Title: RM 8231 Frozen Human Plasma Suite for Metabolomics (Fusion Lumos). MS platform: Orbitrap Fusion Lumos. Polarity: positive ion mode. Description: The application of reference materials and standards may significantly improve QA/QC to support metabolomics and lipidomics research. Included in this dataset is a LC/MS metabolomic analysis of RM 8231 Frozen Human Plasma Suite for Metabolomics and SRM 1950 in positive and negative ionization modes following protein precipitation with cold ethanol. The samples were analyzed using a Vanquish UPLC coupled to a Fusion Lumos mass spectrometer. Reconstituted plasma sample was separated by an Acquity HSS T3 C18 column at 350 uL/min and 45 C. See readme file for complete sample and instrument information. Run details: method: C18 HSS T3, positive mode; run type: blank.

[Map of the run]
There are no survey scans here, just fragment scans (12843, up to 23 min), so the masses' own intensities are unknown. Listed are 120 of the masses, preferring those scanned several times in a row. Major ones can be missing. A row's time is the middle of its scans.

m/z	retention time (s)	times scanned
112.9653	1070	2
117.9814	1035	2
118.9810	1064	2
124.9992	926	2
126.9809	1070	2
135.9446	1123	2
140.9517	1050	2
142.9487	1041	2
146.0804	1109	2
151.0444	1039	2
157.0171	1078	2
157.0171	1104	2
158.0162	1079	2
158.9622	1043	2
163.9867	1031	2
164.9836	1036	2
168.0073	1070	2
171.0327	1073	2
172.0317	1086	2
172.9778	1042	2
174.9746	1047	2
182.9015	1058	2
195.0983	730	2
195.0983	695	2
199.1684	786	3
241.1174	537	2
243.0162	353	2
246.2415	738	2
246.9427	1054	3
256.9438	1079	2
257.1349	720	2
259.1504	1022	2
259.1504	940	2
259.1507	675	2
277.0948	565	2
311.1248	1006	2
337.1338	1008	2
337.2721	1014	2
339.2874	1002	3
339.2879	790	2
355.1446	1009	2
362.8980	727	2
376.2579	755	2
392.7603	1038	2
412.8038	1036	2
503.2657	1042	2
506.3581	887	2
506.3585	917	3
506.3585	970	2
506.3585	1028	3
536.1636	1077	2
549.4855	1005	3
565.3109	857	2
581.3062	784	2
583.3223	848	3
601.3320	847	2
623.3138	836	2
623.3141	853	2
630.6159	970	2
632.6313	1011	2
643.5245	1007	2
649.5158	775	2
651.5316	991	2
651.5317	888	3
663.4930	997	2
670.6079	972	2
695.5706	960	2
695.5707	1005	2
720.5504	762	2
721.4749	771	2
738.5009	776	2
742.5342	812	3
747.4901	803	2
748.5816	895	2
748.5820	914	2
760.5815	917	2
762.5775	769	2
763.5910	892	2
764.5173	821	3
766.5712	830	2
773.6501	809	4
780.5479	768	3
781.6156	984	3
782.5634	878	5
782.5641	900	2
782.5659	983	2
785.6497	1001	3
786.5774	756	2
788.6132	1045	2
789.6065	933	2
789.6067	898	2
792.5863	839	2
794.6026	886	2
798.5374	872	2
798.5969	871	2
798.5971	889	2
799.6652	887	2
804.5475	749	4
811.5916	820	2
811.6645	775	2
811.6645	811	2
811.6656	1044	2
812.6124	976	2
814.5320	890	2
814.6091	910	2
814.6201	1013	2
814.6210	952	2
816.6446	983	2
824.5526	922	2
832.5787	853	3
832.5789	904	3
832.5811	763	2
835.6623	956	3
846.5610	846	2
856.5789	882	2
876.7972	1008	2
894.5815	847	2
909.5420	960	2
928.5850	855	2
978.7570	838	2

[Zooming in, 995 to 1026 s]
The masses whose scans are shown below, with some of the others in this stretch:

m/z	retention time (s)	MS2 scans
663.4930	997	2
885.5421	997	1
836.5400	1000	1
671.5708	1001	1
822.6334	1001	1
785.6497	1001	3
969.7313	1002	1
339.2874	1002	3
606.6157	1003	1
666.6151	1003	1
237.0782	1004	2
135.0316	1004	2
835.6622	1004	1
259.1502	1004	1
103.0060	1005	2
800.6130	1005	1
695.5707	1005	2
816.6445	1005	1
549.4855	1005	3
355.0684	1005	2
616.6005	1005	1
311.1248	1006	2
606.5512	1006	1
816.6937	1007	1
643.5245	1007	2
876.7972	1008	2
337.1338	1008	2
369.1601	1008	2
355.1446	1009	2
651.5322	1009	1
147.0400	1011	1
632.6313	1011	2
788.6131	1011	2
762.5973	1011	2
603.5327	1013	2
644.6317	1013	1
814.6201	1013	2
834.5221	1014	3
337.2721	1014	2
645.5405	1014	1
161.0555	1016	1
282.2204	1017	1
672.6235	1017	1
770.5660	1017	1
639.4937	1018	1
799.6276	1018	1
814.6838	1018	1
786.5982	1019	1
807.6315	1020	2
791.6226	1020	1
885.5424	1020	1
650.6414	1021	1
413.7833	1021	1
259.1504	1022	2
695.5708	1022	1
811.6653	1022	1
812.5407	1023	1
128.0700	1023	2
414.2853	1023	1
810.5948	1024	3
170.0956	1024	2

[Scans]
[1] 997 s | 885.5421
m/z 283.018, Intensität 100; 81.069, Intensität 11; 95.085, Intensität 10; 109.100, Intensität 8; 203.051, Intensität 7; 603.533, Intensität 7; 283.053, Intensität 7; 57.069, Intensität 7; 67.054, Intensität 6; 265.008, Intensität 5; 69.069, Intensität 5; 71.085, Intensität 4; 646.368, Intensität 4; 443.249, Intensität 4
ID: Ion C45H83NaO13P+, likely [M+Na]+ of C45H83O13P; structure open. Estimated probability 0.95. Likely class: Glycerophospholipids.
Annotated peaks: 283.018 C6H13NaO9P+; 203.051 C6H12NaO6+; 109.100 C8H13+; 95.085 C7H11+; 81.069 C6H9+; 71.085 C5H11+; 69.069 C5H9+; 67.054 C5H7+; 57.069 C4H9+

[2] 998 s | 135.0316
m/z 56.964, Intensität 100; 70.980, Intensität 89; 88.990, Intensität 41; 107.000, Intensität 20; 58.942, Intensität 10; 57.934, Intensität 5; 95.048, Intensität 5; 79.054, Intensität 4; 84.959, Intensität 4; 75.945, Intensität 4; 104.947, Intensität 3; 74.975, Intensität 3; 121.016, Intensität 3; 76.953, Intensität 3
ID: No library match. Formula: undetermined. Precursor loses C2H4 to 107.000, C2H6O to 88.990.

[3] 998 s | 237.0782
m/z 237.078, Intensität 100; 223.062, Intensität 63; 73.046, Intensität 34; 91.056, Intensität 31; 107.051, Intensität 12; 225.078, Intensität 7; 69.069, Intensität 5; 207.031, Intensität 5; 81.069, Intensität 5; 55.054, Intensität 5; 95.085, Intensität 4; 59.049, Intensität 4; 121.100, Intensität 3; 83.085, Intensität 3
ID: Likely siloxane background ion. Estimated probability 0.95.

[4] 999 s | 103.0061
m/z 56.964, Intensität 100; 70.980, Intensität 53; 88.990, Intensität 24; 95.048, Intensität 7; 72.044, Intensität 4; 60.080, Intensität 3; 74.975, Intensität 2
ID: Reads as calcium adduct ion (CaC2H7O2+). Estimated probability 0.87.

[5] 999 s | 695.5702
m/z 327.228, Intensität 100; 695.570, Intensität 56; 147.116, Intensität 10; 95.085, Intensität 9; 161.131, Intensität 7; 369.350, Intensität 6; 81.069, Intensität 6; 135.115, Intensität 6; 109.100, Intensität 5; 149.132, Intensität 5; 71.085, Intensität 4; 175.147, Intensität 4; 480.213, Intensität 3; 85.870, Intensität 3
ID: Probably CE 20:4, C47H76O2, as [M+Na]+. Estimated probability 0.79.
Annotated peaks: 695.570 C47H76NaO2+ (precursor); 369.350 C27H45+; 161.131 C12H17+; 149.132 C11H17+; 147.116 C11H15+; 135.115 C10H15+; 109.100 C8H13+; 95.085 C7H11+; 81.069 C6H9+; 71.085 C5H11+

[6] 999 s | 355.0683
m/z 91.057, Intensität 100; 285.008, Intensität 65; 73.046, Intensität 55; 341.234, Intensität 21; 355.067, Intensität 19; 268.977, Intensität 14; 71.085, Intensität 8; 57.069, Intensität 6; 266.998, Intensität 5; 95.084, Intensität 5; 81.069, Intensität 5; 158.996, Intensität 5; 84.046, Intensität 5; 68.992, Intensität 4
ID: Likely metal adduct ion. Estimated probability 0.97.

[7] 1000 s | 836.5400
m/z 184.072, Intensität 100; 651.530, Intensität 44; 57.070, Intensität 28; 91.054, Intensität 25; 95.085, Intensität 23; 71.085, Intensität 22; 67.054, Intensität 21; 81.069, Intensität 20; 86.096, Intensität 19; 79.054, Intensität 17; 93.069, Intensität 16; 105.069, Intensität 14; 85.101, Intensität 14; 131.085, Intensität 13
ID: Ion C46H79NO10P+, likely [M+H]+ of C46H78NO10P; structure open. Estimated probability 0.72. Likely class: Glycerophospholipids.
Annotated peaks: 184.072 C5H15NO4P+; 131.085 C10H11+; 105.069 C8H9+; 95.085 C7H11+; 93.069 C7H9+; 91.054 C7H7+; 86.096 C5H12N+; 85.101 C6H13+; 81.069 C6H9+; 79.054 C6H7+; 71.085 C5H11+; 67.054 C5H7+; 57.070 C4H9+

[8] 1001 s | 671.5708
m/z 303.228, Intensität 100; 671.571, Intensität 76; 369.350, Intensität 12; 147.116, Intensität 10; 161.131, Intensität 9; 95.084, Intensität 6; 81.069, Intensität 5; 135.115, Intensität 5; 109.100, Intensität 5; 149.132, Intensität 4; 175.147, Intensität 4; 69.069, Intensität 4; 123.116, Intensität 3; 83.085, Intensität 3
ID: [M+Na]+ of C45H76O2. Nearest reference: CE 18:2; the fit is partial.
Annotated peaks: 671.571 C45H76NaO2+ (precursor); 369.350 C27H45+; 303.228 C18H32NaO2+; 161.131 C12H17+; 81.069 C6H9+

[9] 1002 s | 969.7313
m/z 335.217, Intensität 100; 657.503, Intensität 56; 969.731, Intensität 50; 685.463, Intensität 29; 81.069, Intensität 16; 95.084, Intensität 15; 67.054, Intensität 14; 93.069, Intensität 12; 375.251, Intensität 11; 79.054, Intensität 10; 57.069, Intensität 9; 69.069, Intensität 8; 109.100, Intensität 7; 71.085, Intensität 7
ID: Ion formula probably C57H102NaO10+.
Annotated peaks: 969.731 C57H102NaO10+ (precursor); 375.251 C23H35O4+; 335.217 C18H32NaO4+; 109.100 C8H13+; 95.084 C7H11+; 93.069 C7H9+; 81.069 C6H9+; 79.054 C6H7+; 71.085 C5H11+; 69.069 C5H9+; 67.054 C5H7+; 57.069 C4H9+

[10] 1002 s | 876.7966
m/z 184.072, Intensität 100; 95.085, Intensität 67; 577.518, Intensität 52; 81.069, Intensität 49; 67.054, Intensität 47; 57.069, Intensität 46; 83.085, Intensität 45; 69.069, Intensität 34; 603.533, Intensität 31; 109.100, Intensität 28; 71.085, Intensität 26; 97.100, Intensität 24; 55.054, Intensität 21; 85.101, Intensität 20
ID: Precursor ion composition C55H106NO6+; no structure assigned.
Annotated peaks: 603.533 C39H71O4+; 109.100 C8H13+; 97.100 C7H13+; 95.085 C7H11+; 85.101 C6H13+; 83.085 C6H11+; 81.069 C6H9+; 71.085 C5H11+; 69.069 C5H9+; 67.054 C5H7+; 57.069 C4H9+; 55.054 C4H7+

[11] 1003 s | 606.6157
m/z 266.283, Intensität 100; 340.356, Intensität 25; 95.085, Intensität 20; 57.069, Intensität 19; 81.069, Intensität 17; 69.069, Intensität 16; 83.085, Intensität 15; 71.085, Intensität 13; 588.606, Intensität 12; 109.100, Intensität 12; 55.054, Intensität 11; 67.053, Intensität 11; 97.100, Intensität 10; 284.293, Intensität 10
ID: The ion is C40H80NO2+. Estimated probability 0.94.
Annotated peaks: 588.606 C40H78NO+ (loss of H2O); 340.356 C22H46NO+; 284.293 C18H38NO+; 266.283 C18H36N+; 109.100 C8H13+; 97.100 C7H13+; 95.085 C7H11+; 83.085 C6H11+; 81.069 C6H9+; 71.085 C5H11+; 69.069 C5H9+; 67.053 C5H7+; 57.069 C4H9+; 55.054 C4H7+

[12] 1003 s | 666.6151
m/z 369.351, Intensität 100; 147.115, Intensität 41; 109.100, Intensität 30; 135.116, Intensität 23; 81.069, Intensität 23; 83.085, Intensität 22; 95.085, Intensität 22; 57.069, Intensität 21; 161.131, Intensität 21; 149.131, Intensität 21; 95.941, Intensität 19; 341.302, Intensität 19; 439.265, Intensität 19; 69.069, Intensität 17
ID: Fragments are those of a cholesteryl ester. Mass fits CE 18:2, C45H76O2, as [M+NH4]+.
Annotated peaks: 161.131 C12H17+; 149.131 C11H17+; 147.115 C11H15+; 135.116 C10H15+; 109.100 C8H13+; 95.085 C7H11+; 83.085 C6H11+; 81.069 C6H9+; 69.069 C5H9+; 57.069 C4H9+

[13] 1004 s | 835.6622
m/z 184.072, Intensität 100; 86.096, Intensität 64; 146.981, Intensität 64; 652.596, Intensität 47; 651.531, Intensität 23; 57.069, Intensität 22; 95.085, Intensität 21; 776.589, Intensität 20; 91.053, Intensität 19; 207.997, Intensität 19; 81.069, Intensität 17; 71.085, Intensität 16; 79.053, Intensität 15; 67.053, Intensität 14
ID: The ion is C47H93N2NaO6P+. Estimated probability 0.92. Likely class: Sphingolipids.
Annotated peaks: 776.589 C44H84NNaO6P+ (loss of C3H9N); 651.531 C39H74NO4P+•; 207.997 C3H8NNaO6P+; 146.981 C2H5NaO4P+; 95.085 C7H11+; 91.053 C7H7+; 86.096 C5H12N+; 81.069 C6H9+; 79.053 C6H7+; 71.085 C5H11+; 67.053 C5H7+; 57.069 C4H9+

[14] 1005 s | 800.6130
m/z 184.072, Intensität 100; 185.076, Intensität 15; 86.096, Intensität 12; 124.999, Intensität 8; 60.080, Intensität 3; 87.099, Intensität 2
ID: The ion is C45H87NO8P+. Estimated probability 1.00. Likely class: Glycerophospholipids.
Annotated peaks: 184.072 C5H15NO4P+; 124.999 C2H6O4P+; 86.096 C5H12N+

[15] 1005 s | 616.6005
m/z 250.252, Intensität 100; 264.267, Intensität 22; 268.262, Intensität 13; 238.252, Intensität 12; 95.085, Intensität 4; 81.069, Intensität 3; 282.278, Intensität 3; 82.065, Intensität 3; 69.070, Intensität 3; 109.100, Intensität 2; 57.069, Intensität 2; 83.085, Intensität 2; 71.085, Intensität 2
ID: Ion C41H78NO2+, likely [M+H-H2O]+ of C41H79NO3; structure open. Estimated probability 0.94. Likely class: Sphingolipids.
Annotated peaks: 268.262 C17H34NO+; 264.267 C18H34N+; 250.252 C17H32N+; 238.252 C16H32N+

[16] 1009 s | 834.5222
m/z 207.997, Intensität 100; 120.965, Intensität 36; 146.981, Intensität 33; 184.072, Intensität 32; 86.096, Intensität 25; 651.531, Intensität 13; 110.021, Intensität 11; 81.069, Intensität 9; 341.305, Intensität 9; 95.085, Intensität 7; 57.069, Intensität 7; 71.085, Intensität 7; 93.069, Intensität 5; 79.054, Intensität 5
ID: Ion C44H78NNaO10P+, likely [M+Na]+ of C44H78NO10P; structure open. Estimated probability 0.79. Likely class: Glycerophospholipids.
Annotated peaks: 651.531 C43H71O4+; 207.997 C3H8NNaO6P+; 146.981 C2H5NaO4P+; 110.021 C3H5NNaO2+; 95.085 C7H11+; 93.069 C7H9+; 86.096 C5H12N+; 81.069 C6H9+; 79.054 C6H7+; 71.085 C5H11+; 57.069 C4H9+

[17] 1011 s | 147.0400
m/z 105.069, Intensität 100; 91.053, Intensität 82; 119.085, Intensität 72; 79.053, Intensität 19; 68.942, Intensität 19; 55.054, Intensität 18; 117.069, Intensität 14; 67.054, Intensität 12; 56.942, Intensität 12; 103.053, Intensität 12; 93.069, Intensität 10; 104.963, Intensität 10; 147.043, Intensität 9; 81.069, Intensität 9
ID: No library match. Formula: undetermined. Low-mass fragments fit 91.053 C7H7+, 79.053 C6H7+, 67.054 C5H7+, 55.054 C4H7+. Commonly read as 91.053 (benzyl or tropylium), though other structures fit.

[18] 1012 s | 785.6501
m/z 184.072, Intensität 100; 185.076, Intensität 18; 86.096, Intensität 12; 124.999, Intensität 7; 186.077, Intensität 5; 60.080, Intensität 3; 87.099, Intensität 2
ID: Fragments are those of a sphingomyelin. Mass fits SM 40:2;O2, C45H89N2O6P, as [M+H]+.
Annotated peaks: 184.072 C5H15NO4P+; 124.999 C2H6O4P+; 86.096 C5H12N+

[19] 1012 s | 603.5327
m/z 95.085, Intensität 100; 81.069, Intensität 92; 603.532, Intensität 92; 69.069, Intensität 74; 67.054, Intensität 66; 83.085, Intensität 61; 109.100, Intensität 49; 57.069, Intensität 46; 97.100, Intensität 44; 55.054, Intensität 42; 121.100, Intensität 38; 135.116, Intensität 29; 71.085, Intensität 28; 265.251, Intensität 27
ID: The ion is C39H71O4+. Estimated probability 1.00. Likely class: Glycerolipids.
Annotated peaks: 603.532 C39H71O4+ (precursor); 265.251 C18H33O+; 135.116 C10H15+; 121.100 C9H13+; 109.100 C8H13+; 97.100 C7H13+; 95.085 C7H11+; 83.085 C6H11+; 81.069 C6H9+; 71.085 C5H11+; 69.069 C5H9+; 67.054 C5H7+; 57.069 C4H9+; 55.054 C4H7+

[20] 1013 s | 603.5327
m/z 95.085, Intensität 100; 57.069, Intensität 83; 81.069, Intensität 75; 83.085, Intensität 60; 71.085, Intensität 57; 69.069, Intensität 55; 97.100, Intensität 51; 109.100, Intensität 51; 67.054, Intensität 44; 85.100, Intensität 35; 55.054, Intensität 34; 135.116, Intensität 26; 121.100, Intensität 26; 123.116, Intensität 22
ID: The ion is C39H71O4+. Estimated probability 1.00. Likely class: Glycerolipids.
Annotated peaks: 135.116 C10H15+; 123.116 C9H15+; 121.100 C9H13+; 109.100 C8H13+; 97.100 C7H13+; 95.085 C7H11+; 85.100 C6H13+; 83.085 C6H11+; 81.069 C6H9+; 71.085 C5H11+; 69.069 C5H9+; 67.054 C5H7+; 57.069 C4H9+; 55.054 C4H7+

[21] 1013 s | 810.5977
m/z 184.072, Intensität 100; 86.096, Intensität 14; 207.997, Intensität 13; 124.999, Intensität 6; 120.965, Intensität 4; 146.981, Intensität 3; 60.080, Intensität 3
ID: Ion C46H85NO8P+, likely [M+H]+ of C46H84NO8P; structure open. Estimated probability 0.92.
Annotated peaks: 184.072 C5H15NO4P+; 124.999 C2H6O4P+; 86.096 C5H12N+

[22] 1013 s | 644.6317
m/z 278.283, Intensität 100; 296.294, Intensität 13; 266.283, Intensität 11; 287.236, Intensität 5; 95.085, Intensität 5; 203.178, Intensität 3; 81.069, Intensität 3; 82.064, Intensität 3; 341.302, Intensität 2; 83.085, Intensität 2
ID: Ion C43H82NO2+, likely [M+H-H2O]+ of C43H83NO3; structure open. Estimated probability 0.97.
Annotated peaks: 296.294 C19H38NO+; 287.236 C20H31O+; 278.283 C19H36N+; 266.283 C18H36N+; 95.085 C7H11+

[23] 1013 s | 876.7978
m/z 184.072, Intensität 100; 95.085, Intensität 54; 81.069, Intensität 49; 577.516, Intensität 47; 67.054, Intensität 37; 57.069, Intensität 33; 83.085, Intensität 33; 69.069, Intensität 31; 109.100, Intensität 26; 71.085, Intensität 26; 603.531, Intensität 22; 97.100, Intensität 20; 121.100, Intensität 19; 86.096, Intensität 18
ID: Level 4: C55H106NO6+.
Annotated peaks: 603.531 C39H71O4+; 577.516 C37H69O4+; 121.100 C9H13+; 109.100 C8H13+; 97.100 C7H13+; 95.085 C7H11+; 86.096 C5H12N+; 83.085 C6H11+; 81.069 C6H9+; 71.085 C5H11+; 69.069 C5H9+; 67.054 C5H7+; 57.069 C4H9+

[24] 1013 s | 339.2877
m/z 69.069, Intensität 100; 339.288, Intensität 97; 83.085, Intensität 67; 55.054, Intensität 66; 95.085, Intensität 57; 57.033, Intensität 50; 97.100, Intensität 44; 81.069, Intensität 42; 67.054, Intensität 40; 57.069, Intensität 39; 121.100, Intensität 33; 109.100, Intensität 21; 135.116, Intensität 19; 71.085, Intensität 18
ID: Ion C21H39O3+, likely [M+H-H2O]+ of C21H40O4; structure open. Estimated probability 0.98. Likely class: Glycerolipids.
Annotated peaks: 339.288 C21H39O3+ (precursor); 135.116 C10H15+; 121.100 C9H13+; 109.100 C8H13+; 97.100 C7H13+; 95.085 C7H11+; 83.085 C6H11+; 81.069 C6H9+; 71.085 C5H11+; 69.069 C5H9+; 67.054 C5H7+; 57.069 C4H9+; 57.033 C3H5O+; 55.054 C4H7+

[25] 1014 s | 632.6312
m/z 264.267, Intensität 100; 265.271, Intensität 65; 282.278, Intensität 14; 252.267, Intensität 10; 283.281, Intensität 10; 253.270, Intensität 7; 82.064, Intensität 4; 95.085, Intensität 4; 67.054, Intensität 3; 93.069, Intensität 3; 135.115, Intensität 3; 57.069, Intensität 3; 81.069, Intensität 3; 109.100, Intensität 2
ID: ceramide; Cer 18:1;O2/24:0; C42H83NO3; [M+H-H2O]+.
Annotated peaks: 282.278 C18H36NO+; 264.267 C18H34N+; 252.267 C17H34N+; 82.064 C5H8N+

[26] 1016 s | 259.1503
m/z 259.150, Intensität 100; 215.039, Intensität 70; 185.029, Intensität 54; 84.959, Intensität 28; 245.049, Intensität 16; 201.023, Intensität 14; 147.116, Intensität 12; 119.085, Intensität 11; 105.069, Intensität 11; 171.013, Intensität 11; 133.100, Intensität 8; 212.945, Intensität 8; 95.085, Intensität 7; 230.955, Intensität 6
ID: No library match. Formula: undetermined. Low-mass fragments fit 147.116 C11H15+, 133.100 C10H13+, 119.085 C9H11+, 105.069 C8H9+, 95.085 C7H11+.

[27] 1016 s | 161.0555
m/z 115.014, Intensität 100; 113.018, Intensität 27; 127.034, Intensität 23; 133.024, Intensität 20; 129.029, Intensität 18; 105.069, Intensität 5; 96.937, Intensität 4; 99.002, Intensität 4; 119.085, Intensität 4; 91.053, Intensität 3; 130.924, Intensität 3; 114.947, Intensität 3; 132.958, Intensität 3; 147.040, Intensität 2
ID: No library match. Formula: undetermined. Precursor loses C2H4 to 133.024, CH4O to 129.029, C2H6O to 115.014. Low-mass fragments fit 105.069 C8H9+.

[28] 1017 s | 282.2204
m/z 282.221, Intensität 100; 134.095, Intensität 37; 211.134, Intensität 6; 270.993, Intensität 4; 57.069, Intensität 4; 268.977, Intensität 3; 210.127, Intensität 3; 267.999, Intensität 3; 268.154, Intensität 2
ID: Ion C20H28N+, likely [M+H]+ of C20H27N; structure open. Estimated probability 0.96. Likely class: Benzene and substituted derivatives.
Possible structures for C20H27N [M+H]+ (probability): 0.33 N-phenyl-4-(2,4,4-trimethylpentan-2-yl)aniline, CC(C)(C)CC(C)(C)c1ccc(Nc2ccccc2)cc1; 0.10 DBDPA, CC(C)(C)c1ccc(Nc2ccc(C(C)(C)C)cc2)cc1; 0.06 4-(2-methylheptan-2-yl)-N-phenylaniline, CCCCCC(C)(C)c1ccc(Nc2ccccc2)cc1; 0.51 none of these
Annotated peaks: 282.221 C20H28N+ (precursor); 211.134 C15H17N+•; 210.127 C15H16N+ (loss of C5H12); 134.095 C9H12N+; 57.069 C4H9+

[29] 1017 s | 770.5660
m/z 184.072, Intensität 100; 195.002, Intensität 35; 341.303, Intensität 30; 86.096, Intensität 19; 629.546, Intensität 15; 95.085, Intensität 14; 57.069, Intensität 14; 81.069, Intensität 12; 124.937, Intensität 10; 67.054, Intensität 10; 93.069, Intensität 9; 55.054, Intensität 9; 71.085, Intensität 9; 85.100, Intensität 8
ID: Ion formula probably C43H81NO8P+. Estimated probability 0.84. Likely class: Glycerophospholipids.
Annotated peaks: 629.546 C41H73O4+; 341.303 C21H41O3+; 184.072 C5H15NO4P+; 95.085 C7H11+; 93.069 C7H9+; 86.096 C5H12N+; 85.100 C6H13+; 81.069 C6H9+; 71.085 C5H11+; 67.054 C5H7+; 57.069 C4H9+; 55.054 C4H7+

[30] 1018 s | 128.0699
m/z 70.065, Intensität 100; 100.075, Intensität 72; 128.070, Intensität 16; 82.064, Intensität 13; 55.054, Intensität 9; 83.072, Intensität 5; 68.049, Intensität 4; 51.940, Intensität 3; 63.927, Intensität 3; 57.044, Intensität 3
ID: The ion is C6H10NO2+. Estimated probability 0.99.
Annotated peaks: 128.070 C6H10NO2+ (precursor); 100.075 C5H10NO+ (loss of CO); 82.064 C5H8N+ (loss of CH2O2); 70.065 C4H8N+ (loss of C2H2O2); 68.049 C4H6N+ (loss of C2H4O2); 55.054 C4H7+ (loss of C2H3NO2)

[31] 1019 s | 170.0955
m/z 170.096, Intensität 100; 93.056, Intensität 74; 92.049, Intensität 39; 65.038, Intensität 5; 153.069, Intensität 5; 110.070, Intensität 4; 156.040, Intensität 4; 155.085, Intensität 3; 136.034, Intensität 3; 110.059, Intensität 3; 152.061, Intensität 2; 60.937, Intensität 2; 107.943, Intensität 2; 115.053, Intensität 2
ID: The ion is C12H12N+. Estimated probability 1.00. Likely class: Benzene and substituted derivatives.
Annotated peaks: 170.096 C12H12N+ (precursor); 153.069 C12H9+ (loss of NH3); 93.056 C6H7N+•; 92.049 C6H6N+ (loss of C6H6); 65.038 C5H5+

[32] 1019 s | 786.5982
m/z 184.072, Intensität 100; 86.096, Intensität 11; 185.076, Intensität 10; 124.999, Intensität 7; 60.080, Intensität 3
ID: phosphatidylcholine; PC 36:2; C44H84NO8P; [M+H]+.
Annotated peaks: 184.072 C5H15NO4P+; 124.999 C2H6O4P+; 86.096 C5H12N+

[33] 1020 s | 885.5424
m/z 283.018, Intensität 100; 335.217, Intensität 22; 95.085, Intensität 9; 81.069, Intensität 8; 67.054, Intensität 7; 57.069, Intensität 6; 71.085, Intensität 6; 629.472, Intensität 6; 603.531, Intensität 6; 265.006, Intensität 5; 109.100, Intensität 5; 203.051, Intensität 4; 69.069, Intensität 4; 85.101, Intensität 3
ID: Ion C45H83NaO13P+, likely [M+Na]+ of C45H83O13P; structure open. Estimated probability 0.94. Likely class: Glycerophospholipids.
Annotated peaks: 603.531 C39H71O4+; 335.217 C18H32NaO4+; 283.018 C6H13NaO9P+; 265.006 C6H11NaO8P+; 109.100 C8H13+; 95.085 C7H11+; 81.069 C6H9+; 71.085 C5H11+; 67.054 C5H7+; 57.069 C4H9+

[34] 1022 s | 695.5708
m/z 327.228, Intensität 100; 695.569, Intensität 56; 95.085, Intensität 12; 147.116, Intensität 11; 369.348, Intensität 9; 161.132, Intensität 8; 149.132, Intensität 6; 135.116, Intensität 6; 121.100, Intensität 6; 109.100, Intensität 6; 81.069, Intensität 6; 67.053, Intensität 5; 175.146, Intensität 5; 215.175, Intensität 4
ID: Probably CE 20:4, C47H76O2, as [M+Na]+. Estimated probability 0.78.
Annotated peaks: 695.569 C47H76NaO2+ (precursor); 327.228 C20H32NaO2+; 175.146 C13H19+; 161.132 C12H17+; 149.132 C11H17+; 147.116 C11H15+; 135.116 C10H15+; 121.100 C9H13+; 109.100 C8H13+; 95.085 C7H11+; 81.069 C6H9+; 67.053 C5H7+

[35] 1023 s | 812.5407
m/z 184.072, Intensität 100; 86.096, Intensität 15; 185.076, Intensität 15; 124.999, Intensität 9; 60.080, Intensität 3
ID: The ion is C44H79NO10P+. Estimated probability 0.97. Likely class: Glycerophospholipids.
Annotated peaks: 184.072 C5H15NO4P+; 124.999 C2H6O4P+; 86.096 C5H12N+

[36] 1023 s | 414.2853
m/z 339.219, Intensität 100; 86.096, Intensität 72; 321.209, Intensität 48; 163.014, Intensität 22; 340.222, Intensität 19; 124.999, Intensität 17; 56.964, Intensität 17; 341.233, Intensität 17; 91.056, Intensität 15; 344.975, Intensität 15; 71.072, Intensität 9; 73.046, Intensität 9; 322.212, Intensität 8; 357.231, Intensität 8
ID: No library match. Formula: undetermined. Low-mass fragments fit 86.096 C5H12N+.

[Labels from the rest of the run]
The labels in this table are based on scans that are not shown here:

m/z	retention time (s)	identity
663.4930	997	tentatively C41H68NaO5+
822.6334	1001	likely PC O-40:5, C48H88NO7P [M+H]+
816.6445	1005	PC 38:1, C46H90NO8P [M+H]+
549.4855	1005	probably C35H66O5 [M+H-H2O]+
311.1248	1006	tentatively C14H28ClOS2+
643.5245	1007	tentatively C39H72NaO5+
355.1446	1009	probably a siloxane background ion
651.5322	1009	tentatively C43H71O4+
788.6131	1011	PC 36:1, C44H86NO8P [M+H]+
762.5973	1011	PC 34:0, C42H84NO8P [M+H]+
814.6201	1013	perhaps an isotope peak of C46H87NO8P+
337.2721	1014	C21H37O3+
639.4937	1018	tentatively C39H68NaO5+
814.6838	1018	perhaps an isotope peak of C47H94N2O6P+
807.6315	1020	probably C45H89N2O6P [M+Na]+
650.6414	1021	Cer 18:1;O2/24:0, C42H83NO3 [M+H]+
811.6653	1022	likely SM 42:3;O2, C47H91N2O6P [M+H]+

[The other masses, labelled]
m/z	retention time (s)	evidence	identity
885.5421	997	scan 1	probably C45H83O13P [M+Na]+
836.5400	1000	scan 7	probably C46H78NO10P [M+H]+
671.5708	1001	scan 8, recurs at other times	tentatively CE 18:2 or an isomer, C45H76O2 [M+Na]+ (perhaps background, or a peak's tail)
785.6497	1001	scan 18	SM 40:2;O2, C45H89N2O6P [M+H]+
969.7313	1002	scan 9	tentatively C57H102NaO10+
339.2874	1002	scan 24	probably C21H40O4 [M+H-H2O]+
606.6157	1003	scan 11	C40H80NO2+
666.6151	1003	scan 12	CE 18:2, C45H76O2 [M+NH4]+
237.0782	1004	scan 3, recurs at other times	probably a siloxane background ion (perhaps background, or a peak's tail)
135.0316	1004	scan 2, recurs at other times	unknown (perhaps background, or a peak's tail)
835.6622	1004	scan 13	C47H93N2NaO6P+
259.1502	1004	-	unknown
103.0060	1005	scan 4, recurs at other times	probably a calcium adduct ion (perhaps background, or a peak's tail)
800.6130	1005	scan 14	C45H87NO8P+
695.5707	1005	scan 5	likely CE 20:4, C47H76O2 [M+Na]+
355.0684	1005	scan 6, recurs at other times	probably a metal adduct ion (perhaps background, or a peak's tail)
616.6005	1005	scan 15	probably C41H79NO3 [M+H-H2O]+
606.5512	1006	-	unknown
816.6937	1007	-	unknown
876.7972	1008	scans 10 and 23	C55H106NO6+
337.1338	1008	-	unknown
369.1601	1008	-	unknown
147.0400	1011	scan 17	unknown
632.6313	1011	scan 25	Cer 18:1;O2/24:0, C42H83NO3 [M+H-H2O]+
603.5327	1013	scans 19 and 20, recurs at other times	C39H71O4+ (perhaps background, or a peak's tail)
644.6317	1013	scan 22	probably C43H83NO3 [M+H-H2O]+
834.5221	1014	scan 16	probably C44H78NO10P [M+Na]+
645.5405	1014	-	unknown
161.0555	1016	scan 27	unknown
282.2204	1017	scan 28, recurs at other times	probably C20H27N [M+H]+ (perhaps background, or a peak's tail)
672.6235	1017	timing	probably [M+Na]+ of the molecule that gives 650.6414 (Cer 18:1;O2/24:0)
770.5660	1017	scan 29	tentatively C43H81NO8P+
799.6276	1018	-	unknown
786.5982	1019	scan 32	PC 36:2, C44H84NO8P [M+H]+
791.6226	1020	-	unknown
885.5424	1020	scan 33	probably C45H83O13P [M+Na]+
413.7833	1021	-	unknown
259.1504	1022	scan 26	unknown
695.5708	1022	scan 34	likely CE 20:4, C47H76O2 [M+Na]+
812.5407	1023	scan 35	C44H79NO10P+
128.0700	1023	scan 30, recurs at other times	C6H10NO2+ (perhaps background, or a peak's tail)
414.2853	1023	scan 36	unknown
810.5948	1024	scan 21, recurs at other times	probably C46H84NO8P [M+H]+ (perhaps background, or a peak's tail)
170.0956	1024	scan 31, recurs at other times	C12H12N+ (perhaps background, or a peak's tail)

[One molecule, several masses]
- At 1021 s, 2 masses probably come from one molecule, Cer 18:1;O2/24:0 (C42H83NO3): 650.6414 [M+H]+ and 672.6235 [M+Na]+.